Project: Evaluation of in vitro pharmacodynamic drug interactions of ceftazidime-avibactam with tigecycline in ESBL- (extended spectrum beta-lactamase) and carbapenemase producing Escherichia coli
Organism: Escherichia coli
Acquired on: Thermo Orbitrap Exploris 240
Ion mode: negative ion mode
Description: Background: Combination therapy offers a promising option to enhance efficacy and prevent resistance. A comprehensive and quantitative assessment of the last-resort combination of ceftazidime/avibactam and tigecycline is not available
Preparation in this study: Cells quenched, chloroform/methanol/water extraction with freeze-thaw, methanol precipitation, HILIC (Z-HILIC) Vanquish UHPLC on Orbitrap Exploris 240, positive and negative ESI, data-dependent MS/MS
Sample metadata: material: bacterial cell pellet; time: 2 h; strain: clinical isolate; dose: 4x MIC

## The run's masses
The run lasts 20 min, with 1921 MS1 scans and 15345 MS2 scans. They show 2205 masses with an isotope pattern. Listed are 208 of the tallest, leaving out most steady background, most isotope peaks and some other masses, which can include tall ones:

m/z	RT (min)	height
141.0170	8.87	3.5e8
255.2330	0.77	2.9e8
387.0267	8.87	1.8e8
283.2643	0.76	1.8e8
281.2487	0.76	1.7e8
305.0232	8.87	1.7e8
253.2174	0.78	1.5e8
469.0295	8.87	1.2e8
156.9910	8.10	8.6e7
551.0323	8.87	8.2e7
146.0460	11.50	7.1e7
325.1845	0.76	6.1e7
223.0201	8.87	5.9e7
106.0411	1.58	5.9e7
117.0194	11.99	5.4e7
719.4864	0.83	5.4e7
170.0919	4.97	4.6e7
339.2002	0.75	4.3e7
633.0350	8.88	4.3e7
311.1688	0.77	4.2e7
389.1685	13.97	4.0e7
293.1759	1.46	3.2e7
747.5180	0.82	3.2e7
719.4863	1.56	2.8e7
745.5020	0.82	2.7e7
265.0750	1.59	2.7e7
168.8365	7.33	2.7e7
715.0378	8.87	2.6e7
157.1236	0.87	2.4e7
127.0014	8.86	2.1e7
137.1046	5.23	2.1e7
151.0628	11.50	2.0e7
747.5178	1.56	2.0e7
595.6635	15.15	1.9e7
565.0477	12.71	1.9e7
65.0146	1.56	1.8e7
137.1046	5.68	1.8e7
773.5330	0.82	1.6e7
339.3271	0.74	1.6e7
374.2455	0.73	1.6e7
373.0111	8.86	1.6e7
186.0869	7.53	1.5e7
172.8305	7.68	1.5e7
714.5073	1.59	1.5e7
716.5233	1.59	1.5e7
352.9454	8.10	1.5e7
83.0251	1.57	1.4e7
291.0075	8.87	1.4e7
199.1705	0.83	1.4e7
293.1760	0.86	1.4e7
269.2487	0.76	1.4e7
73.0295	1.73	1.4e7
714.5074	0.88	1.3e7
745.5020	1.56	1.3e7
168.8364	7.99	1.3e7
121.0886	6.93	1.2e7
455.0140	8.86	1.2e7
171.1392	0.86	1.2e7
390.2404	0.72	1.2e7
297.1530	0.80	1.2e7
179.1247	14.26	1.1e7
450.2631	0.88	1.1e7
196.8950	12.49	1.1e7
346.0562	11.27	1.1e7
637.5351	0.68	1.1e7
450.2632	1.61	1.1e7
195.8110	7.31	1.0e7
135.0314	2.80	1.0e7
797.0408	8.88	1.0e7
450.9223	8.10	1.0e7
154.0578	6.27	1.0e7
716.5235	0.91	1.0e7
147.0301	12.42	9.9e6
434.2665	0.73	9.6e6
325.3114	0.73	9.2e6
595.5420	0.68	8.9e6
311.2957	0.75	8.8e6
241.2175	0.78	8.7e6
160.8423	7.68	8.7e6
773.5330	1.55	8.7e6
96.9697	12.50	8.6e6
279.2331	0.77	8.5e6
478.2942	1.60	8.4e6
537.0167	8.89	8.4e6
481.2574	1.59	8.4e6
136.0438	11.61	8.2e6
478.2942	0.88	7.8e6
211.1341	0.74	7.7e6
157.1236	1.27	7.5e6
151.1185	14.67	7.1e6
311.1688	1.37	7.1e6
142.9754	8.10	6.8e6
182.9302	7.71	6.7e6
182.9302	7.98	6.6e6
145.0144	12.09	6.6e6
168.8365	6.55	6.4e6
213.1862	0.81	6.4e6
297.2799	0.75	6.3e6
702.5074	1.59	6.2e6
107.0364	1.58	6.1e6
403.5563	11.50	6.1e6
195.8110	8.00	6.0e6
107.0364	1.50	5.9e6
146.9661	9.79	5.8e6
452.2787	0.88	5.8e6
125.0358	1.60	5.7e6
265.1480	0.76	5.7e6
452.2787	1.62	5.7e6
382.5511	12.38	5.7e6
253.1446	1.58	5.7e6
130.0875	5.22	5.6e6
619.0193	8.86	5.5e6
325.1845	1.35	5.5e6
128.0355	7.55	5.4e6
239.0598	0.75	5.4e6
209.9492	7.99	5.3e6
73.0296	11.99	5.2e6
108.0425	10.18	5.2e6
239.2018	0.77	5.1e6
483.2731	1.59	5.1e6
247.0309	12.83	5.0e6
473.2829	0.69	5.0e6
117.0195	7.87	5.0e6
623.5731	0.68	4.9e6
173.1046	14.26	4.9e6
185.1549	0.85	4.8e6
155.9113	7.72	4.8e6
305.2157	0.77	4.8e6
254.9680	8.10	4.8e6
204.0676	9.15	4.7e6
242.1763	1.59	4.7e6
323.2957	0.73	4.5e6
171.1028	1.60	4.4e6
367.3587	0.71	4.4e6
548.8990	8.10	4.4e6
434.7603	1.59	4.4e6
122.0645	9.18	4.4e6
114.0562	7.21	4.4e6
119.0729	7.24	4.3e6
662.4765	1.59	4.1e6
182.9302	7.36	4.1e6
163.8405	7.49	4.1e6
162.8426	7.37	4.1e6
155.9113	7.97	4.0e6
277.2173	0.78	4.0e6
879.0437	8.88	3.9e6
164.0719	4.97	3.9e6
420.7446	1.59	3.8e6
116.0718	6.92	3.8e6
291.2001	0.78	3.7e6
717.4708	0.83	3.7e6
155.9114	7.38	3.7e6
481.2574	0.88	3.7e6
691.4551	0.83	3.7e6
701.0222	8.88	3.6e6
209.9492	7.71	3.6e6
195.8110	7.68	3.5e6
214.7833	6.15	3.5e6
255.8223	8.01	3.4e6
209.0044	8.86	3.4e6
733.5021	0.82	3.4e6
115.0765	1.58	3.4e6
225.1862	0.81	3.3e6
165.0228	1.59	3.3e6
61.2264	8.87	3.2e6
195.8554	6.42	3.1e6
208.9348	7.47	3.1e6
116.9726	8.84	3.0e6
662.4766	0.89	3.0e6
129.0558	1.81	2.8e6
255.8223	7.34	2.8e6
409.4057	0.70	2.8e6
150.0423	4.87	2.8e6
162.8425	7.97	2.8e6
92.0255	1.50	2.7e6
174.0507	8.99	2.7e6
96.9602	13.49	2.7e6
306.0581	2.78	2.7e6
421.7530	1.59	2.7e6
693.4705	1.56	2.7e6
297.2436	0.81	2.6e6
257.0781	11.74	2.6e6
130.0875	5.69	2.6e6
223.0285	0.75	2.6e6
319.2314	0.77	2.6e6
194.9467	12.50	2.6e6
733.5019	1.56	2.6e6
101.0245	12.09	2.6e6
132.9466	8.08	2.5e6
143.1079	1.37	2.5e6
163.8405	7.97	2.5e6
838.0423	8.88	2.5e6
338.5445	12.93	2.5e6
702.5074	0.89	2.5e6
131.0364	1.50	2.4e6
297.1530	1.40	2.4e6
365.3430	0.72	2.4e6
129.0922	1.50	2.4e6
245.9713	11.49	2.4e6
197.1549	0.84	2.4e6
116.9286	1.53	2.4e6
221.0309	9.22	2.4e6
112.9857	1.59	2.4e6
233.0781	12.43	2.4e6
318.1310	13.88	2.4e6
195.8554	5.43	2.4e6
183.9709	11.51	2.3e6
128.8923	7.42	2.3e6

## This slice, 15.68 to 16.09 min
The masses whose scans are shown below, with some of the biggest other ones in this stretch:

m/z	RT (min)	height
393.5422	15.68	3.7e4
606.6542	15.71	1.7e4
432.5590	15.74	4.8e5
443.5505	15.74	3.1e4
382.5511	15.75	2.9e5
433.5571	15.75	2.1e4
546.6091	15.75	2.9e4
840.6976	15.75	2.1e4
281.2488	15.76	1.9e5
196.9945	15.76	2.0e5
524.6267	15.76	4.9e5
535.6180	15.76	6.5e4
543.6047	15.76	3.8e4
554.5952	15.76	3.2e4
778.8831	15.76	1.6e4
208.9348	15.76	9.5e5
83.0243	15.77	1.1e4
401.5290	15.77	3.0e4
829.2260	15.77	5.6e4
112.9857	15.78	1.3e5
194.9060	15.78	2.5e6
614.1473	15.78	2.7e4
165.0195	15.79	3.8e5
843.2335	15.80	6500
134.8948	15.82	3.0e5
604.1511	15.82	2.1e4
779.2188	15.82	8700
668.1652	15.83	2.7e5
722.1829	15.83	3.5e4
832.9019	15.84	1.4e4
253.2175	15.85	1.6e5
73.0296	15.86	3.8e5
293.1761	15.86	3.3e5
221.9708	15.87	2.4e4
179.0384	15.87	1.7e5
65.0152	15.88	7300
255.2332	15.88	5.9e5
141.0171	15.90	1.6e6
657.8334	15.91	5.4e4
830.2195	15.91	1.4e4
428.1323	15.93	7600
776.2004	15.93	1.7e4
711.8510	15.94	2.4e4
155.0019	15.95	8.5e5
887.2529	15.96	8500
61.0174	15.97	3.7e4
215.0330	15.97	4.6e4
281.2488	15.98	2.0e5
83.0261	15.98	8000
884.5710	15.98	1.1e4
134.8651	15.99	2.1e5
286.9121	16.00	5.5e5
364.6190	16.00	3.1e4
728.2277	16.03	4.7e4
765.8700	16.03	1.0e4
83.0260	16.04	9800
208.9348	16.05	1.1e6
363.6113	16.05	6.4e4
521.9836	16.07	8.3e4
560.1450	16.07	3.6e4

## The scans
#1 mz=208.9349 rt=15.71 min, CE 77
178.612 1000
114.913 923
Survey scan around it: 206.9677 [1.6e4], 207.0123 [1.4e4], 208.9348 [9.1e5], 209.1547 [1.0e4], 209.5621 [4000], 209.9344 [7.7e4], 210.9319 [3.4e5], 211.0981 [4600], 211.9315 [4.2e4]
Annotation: Tentative composition C5H3Cl2N2OS-. This scan alone may not settle the call. Some main peaks are unassigned, so the spectrum may be mixed.

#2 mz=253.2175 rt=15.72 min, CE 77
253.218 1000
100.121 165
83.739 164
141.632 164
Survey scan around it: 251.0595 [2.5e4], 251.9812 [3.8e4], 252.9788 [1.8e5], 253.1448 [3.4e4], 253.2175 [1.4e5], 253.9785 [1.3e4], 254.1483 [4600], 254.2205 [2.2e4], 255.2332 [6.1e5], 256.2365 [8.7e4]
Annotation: Composition C16H29O2-; not identified further. This scan alone may not settle the call. The spectrum may be mixed.

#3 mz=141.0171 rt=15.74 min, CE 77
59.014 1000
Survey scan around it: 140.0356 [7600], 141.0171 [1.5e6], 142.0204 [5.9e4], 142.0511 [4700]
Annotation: Tentative composition C4H6NaO4-. This ion alone may not settle the call.
Peak formulas, by exact mass:
- 59.014 C2H3O2- loss of C2H3NaO2

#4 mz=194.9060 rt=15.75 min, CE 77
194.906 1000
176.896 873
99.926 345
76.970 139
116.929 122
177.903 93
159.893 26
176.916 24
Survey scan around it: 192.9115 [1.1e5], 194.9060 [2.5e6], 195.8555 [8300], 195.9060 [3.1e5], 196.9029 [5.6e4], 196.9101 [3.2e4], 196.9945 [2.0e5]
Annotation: Likely inorganic or metal-containing ion.

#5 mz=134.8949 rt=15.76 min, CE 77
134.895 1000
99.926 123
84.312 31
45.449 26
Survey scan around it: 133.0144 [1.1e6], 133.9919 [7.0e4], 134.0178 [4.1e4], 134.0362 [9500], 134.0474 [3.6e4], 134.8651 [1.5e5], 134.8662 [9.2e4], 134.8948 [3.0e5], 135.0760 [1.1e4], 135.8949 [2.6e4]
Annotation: Likely inorganic or metal-containing ion. This scan alone may not settle the call.

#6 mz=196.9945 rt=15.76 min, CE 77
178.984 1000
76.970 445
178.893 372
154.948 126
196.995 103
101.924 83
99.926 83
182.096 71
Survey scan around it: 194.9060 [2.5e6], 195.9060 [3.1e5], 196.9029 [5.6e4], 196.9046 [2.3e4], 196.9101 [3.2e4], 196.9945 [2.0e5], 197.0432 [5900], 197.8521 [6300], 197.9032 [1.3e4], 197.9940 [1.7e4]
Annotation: Likely inorganic or metal-containing ion.

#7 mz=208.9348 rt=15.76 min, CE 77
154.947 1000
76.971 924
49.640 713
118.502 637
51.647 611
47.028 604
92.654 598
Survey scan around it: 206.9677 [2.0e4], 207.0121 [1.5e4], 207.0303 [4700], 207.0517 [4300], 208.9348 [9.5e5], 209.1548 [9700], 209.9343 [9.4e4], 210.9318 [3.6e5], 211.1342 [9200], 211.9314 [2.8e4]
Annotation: Tentative composition C5H3Cl2N2OS-. This scan alone may not settle the call. Some main peaks are unassigned, so the spectrum may be mixed.

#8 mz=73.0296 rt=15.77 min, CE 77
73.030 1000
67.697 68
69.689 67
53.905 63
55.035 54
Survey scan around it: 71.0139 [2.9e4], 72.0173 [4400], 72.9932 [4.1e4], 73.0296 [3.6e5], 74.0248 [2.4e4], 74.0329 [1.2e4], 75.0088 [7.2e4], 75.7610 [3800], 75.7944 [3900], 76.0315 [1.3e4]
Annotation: Composition C3H5O2-; not identified further. This scan alone may not settle the call.

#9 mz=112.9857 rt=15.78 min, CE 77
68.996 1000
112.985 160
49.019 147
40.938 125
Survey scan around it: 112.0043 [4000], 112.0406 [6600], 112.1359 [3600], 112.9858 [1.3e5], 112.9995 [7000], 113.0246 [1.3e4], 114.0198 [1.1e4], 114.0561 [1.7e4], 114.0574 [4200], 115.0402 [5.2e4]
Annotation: Ion C2F3O2-, likely [M-H]- of C2HF3O2; structure open.
Peak formulas, by exact mass:
- 68.996 CF3- loss of CO2
- 112.985 C2F3O2- precursor
Structure candidates for C2HF3O2 [M-H]-, most likely first:
- Trifluoroacetic acid, O=C(O)C(F)(F)F (0.49)
- 2,2-difluoro-2-hydroxyacetyl fluoride, O=C(F)C(O)(F)F (0.11)
- 3,3,4-trifluorodioxetane, FC1OOC1(F)F (0.04)
- other (0.36)

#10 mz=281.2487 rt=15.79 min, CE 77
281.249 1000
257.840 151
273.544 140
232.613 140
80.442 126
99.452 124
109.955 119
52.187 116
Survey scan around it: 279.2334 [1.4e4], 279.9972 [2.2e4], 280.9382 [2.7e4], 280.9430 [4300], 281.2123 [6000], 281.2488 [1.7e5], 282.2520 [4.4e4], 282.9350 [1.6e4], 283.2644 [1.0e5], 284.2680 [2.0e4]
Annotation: Tentative composition C18H33O2-. This scan alone may not settle the call.

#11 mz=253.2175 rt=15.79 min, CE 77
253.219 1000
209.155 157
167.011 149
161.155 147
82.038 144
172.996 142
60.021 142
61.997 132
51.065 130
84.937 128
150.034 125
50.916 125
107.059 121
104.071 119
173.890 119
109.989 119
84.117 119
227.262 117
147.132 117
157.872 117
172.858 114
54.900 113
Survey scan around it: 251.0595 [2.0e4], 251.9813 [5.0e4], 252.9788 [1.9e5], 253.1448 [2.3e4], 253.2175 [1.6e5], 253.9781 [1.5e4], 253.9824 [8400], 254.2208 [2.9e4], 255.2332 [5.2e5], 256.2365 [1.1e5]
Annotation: Composition C16H29O2-; not identified further. Some main peaks are unassigned, so the spectrum may be mixed. The spectrum may be mixed.

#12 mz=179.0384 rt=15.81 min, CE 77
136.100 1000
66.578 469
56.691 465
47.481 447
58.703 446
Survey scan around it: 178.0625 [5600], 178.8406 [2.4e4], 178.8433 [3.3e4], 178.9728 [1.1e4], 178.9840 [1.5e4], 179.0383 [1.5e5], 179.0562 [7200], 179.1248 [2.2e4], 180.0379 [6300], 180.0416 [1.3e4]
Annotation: Likely inorganic or metal-containing ion. This scan alone may not settle the call.

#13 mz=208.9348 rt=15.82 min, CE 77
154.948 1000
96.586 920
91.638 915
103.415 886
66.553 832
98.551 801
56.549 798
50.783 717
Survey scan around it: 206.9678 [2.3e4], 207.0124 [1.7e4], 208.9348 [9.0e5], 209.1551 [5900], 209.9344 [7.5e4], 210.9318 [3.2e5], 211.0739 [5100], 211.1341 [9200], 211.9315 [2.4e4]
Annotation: Tentative composition C5H3Cl2N2OS-. This scan alone may not settle the call. Some main peaks are unassigned, so the spectrum may be mixed.

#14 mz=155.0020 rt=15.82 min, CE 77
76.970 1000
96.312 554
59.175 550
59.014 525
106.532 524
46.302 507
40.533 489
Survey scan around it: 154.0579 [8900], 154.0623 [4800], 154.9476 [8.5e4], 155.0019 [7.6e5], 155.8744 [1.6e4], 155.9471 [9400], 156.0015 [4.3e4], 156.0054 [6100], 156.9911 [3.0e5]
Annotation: Tentative composition C3H7O5S-.

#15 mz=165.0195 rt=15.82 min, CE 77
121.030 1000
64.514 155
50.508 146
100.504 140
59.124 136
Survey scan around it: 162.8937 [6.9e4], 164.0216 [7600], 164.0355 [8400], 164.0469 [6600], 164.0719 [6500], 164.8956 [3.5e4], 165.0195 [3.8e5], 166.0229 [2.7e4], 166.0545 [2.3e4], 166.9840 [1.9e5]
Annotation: Ion C8H5O4-, likely [M-H]- of C8H6O4; structure open. This scan alone may not settle the call.
Peak formulas, by exact mass:
- 121.030 C7H5O2- loss of CO2

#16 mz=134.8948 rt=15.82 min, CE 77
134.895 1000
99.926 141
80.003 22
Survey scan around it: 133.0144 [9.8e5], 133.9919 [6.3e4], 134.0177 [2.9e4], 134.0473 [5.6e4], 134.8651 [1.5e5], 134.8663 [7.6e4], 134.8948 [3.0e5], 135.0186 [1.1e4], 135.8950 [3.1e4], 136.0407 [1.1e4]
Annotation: Likely inorganic or metal-containing ion.

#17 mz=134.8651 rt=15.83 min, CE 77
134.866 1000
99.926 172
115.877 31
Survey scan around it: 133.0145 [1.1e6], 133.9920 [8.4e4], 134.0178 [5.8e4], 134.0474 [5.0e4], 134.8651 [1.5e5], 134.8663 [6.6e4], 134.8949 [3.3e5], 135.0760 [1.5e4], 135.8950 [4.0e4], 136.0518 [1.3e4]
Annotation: Likely inorganic or metal-containing ion. This scan alone may not settle the call. The spectrum may be mixed.

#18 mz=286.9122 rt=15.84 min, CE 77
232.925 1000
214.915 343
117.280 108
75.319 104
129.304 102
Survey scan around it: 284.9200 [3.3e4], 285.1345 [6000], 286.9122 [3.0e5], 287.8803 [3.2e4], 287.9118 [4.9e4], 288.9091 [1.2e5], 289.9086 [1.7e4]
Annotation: Likely inorganic or metal-containing ion. This scan alone may not settle the call.

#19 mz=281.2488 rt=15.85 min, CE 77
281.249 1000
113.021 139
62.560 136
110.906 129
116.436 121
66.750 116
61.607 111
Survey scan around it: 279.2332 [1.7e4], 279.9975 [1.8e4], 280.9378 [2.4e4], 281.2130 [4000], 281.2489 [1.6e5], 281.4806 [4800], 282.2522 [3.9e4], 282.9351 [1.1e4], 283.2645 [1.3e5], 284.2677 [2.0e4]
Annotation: Composition C18H33O2-; not identified further. This scan alone may not settle the call.

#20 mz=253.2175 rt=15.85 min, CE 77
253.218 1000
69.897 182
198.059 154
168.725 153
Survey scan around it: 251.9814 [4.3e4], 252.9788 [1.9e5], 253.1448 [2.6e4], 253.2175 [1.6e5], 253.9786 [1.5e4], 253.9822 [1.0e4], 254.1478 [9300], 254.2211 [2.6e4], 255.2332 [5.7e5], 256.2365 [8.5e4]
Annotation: Composition C16H29O2-; not identified further. This scan alone may not settle the call. The spectrum may be mixed.

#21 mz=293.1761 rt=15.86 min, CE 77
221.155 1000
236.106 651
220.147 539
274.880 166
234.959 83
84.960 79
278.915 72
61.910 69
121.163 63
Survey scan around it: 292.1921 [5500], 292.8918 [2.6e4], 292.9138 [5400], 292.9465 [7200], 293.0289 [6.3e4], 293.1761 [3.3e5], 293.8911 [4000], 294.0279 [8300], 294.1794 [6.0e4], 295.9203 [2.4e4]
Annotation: Tentative formulas, best first: C17H25O4- 0.88. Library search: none.

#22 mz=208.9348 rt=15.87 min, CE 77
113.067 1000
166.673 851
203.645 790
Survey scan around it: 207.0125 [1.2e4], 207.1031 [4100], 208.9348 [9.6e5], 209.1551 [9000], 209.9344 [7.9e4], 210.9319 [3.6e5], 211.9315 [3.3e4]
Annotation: Tentative composition C5H3Cl2N2OS-. This scan alone may not settle the call. Some main peaks are unassigned, so the spectrum may be mixed.

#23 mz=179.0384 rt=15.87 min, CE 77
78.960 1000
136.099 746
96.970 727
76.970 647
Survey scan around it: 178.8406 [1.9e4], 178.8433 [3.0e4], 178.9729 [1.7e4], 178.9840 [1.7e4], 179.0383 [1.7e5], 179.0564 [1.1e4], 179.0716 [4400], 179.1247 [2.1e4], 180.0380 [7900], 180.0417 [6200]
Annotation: Likely inorganic or metal-containing ion.

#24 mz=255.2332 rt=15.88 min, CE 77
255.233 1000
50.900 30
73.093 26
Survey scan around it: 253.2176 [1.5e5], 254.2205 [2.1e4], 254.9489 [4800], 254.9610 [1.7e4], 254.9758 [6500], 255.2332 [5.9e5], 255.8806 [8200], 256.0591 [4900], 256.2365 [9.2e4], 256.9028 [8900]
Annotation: Tentative composition C16H31O2-. This scan alone may not settle the call.

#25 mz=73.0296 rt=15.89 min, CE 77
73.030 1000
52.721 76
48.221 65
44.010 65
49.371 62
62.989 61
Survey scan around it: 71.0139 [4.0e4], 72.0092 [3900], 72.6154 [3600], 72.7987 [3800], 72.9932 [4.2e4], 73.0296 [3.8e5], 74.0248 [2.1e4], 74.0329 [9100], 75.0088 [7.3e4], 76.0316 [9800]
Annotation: Tentative composition C3H5O2-. This scan alone may not settle the call.

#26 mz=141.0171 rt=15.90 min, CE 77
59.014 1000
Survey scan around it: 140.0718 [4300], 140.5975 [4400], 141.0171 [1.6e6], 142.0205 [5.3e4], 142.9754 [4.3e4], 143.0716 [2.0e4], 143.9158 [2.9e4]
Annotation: Tentative composition C4H6NaO4-. This ion alone may not settle the call.
Peak formulas, by exact mass:
- 59.014 C2H3O2- loss of C2H3NaO2

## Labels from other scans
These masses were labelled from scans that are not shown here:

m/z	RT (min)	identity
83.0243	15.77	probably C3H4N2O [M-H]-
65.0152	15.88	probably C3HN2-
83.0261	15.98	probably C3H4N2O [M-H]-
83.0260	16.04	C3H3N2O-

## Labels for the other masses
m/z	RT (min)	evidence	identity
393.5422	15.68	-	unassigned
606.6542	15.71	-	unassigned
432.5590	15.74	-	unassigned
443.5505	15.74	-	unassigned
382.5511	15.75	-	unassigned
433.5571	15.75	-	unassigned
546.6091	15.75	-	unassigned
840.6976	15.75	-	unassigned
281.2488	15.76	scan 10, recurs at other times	tentatively C18H33O2- (perhaps background, or a peak's tail)
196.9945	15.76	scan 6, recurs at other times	probably an inorganic or metal-containing ion (perhaps background, or a peak's tail)
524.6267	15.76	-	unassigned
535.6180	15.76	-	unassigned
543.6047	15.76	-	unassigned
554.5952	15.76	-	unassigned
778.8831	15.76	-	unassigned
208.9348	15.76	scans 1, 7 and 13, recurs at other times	tentatively C5H3Cl2N2OS- (the spectrum may be mixed) (perhaps background, or a peak's tail)
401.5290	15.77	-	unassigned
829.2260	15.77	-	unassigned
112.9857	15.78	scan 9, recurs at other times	probably C2HF3O2 [M-H]- (perhaps background, or a peak's tail)
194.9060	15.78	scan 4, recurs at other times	probably an inorganic or metal-containing ion (perhaps background, or a peak's tail)
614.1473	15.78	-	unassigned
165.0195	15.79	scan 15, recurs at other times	probably C8H6O4 [M-H]- (perhaps background, or a peak's tail)
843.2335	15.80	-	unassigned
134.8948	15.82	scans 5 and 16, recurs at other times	probably an inorganic or metal-containing ion (perhaps background, or a peak's tail)
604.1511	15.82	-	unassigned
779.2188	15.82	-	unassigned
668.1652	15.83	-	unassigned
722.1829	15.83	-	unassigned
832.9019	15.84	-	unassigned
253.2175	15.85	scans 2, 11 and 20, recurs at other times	probably C16H29O2- (the spectrum may be mixed) (perhaps background, or a peak's tail)
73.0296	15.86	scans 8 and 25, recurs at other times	probably C3H5O2- (perhaps background, or a peak's tail)
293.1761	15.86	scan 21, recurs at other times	unassigned (perhaps background, or a peak's tail)
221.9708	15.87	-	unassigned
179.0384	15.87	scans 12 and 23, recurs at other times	probably an inorganic or metal-containing ion (perhaps background, or a peak's tail)
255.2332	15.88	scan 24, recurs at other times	tentatively C16H31O2- (perhaps background, or a peak's tail)
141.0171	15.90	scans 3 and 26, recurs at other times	tentatively C4H6NaO4- (perhaps background, or a peak's tail)
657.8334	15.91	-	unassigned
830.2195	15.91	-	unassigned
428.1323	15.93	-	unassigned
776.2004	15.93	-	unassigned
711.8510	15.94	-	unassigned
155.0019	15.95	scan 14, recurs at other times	tentatively C3H7O5S- (perhaps background, or a peak's tail)
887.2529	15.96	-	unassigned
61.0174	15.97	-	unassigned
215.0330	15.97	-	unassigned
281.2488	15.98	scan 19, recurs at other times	probably C18H33O2- (perhaps background, or a peak's tail)
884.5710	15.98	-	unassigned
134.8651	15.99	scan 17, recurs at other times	probably an inorganic or metal-containing ion (perhaps background, or a peak's tail)
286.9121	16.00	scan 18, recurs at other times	probably an inorganic or metal-containing ion (perhaps background, or a peak's tail)
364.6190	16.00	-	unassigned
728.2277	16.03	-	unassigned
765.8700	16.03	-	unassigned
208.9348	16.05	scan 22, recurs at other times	tentatively C5H3Cl2N2OS- (the spectrum may be mixed) (perhaps background, or a peak's tail)
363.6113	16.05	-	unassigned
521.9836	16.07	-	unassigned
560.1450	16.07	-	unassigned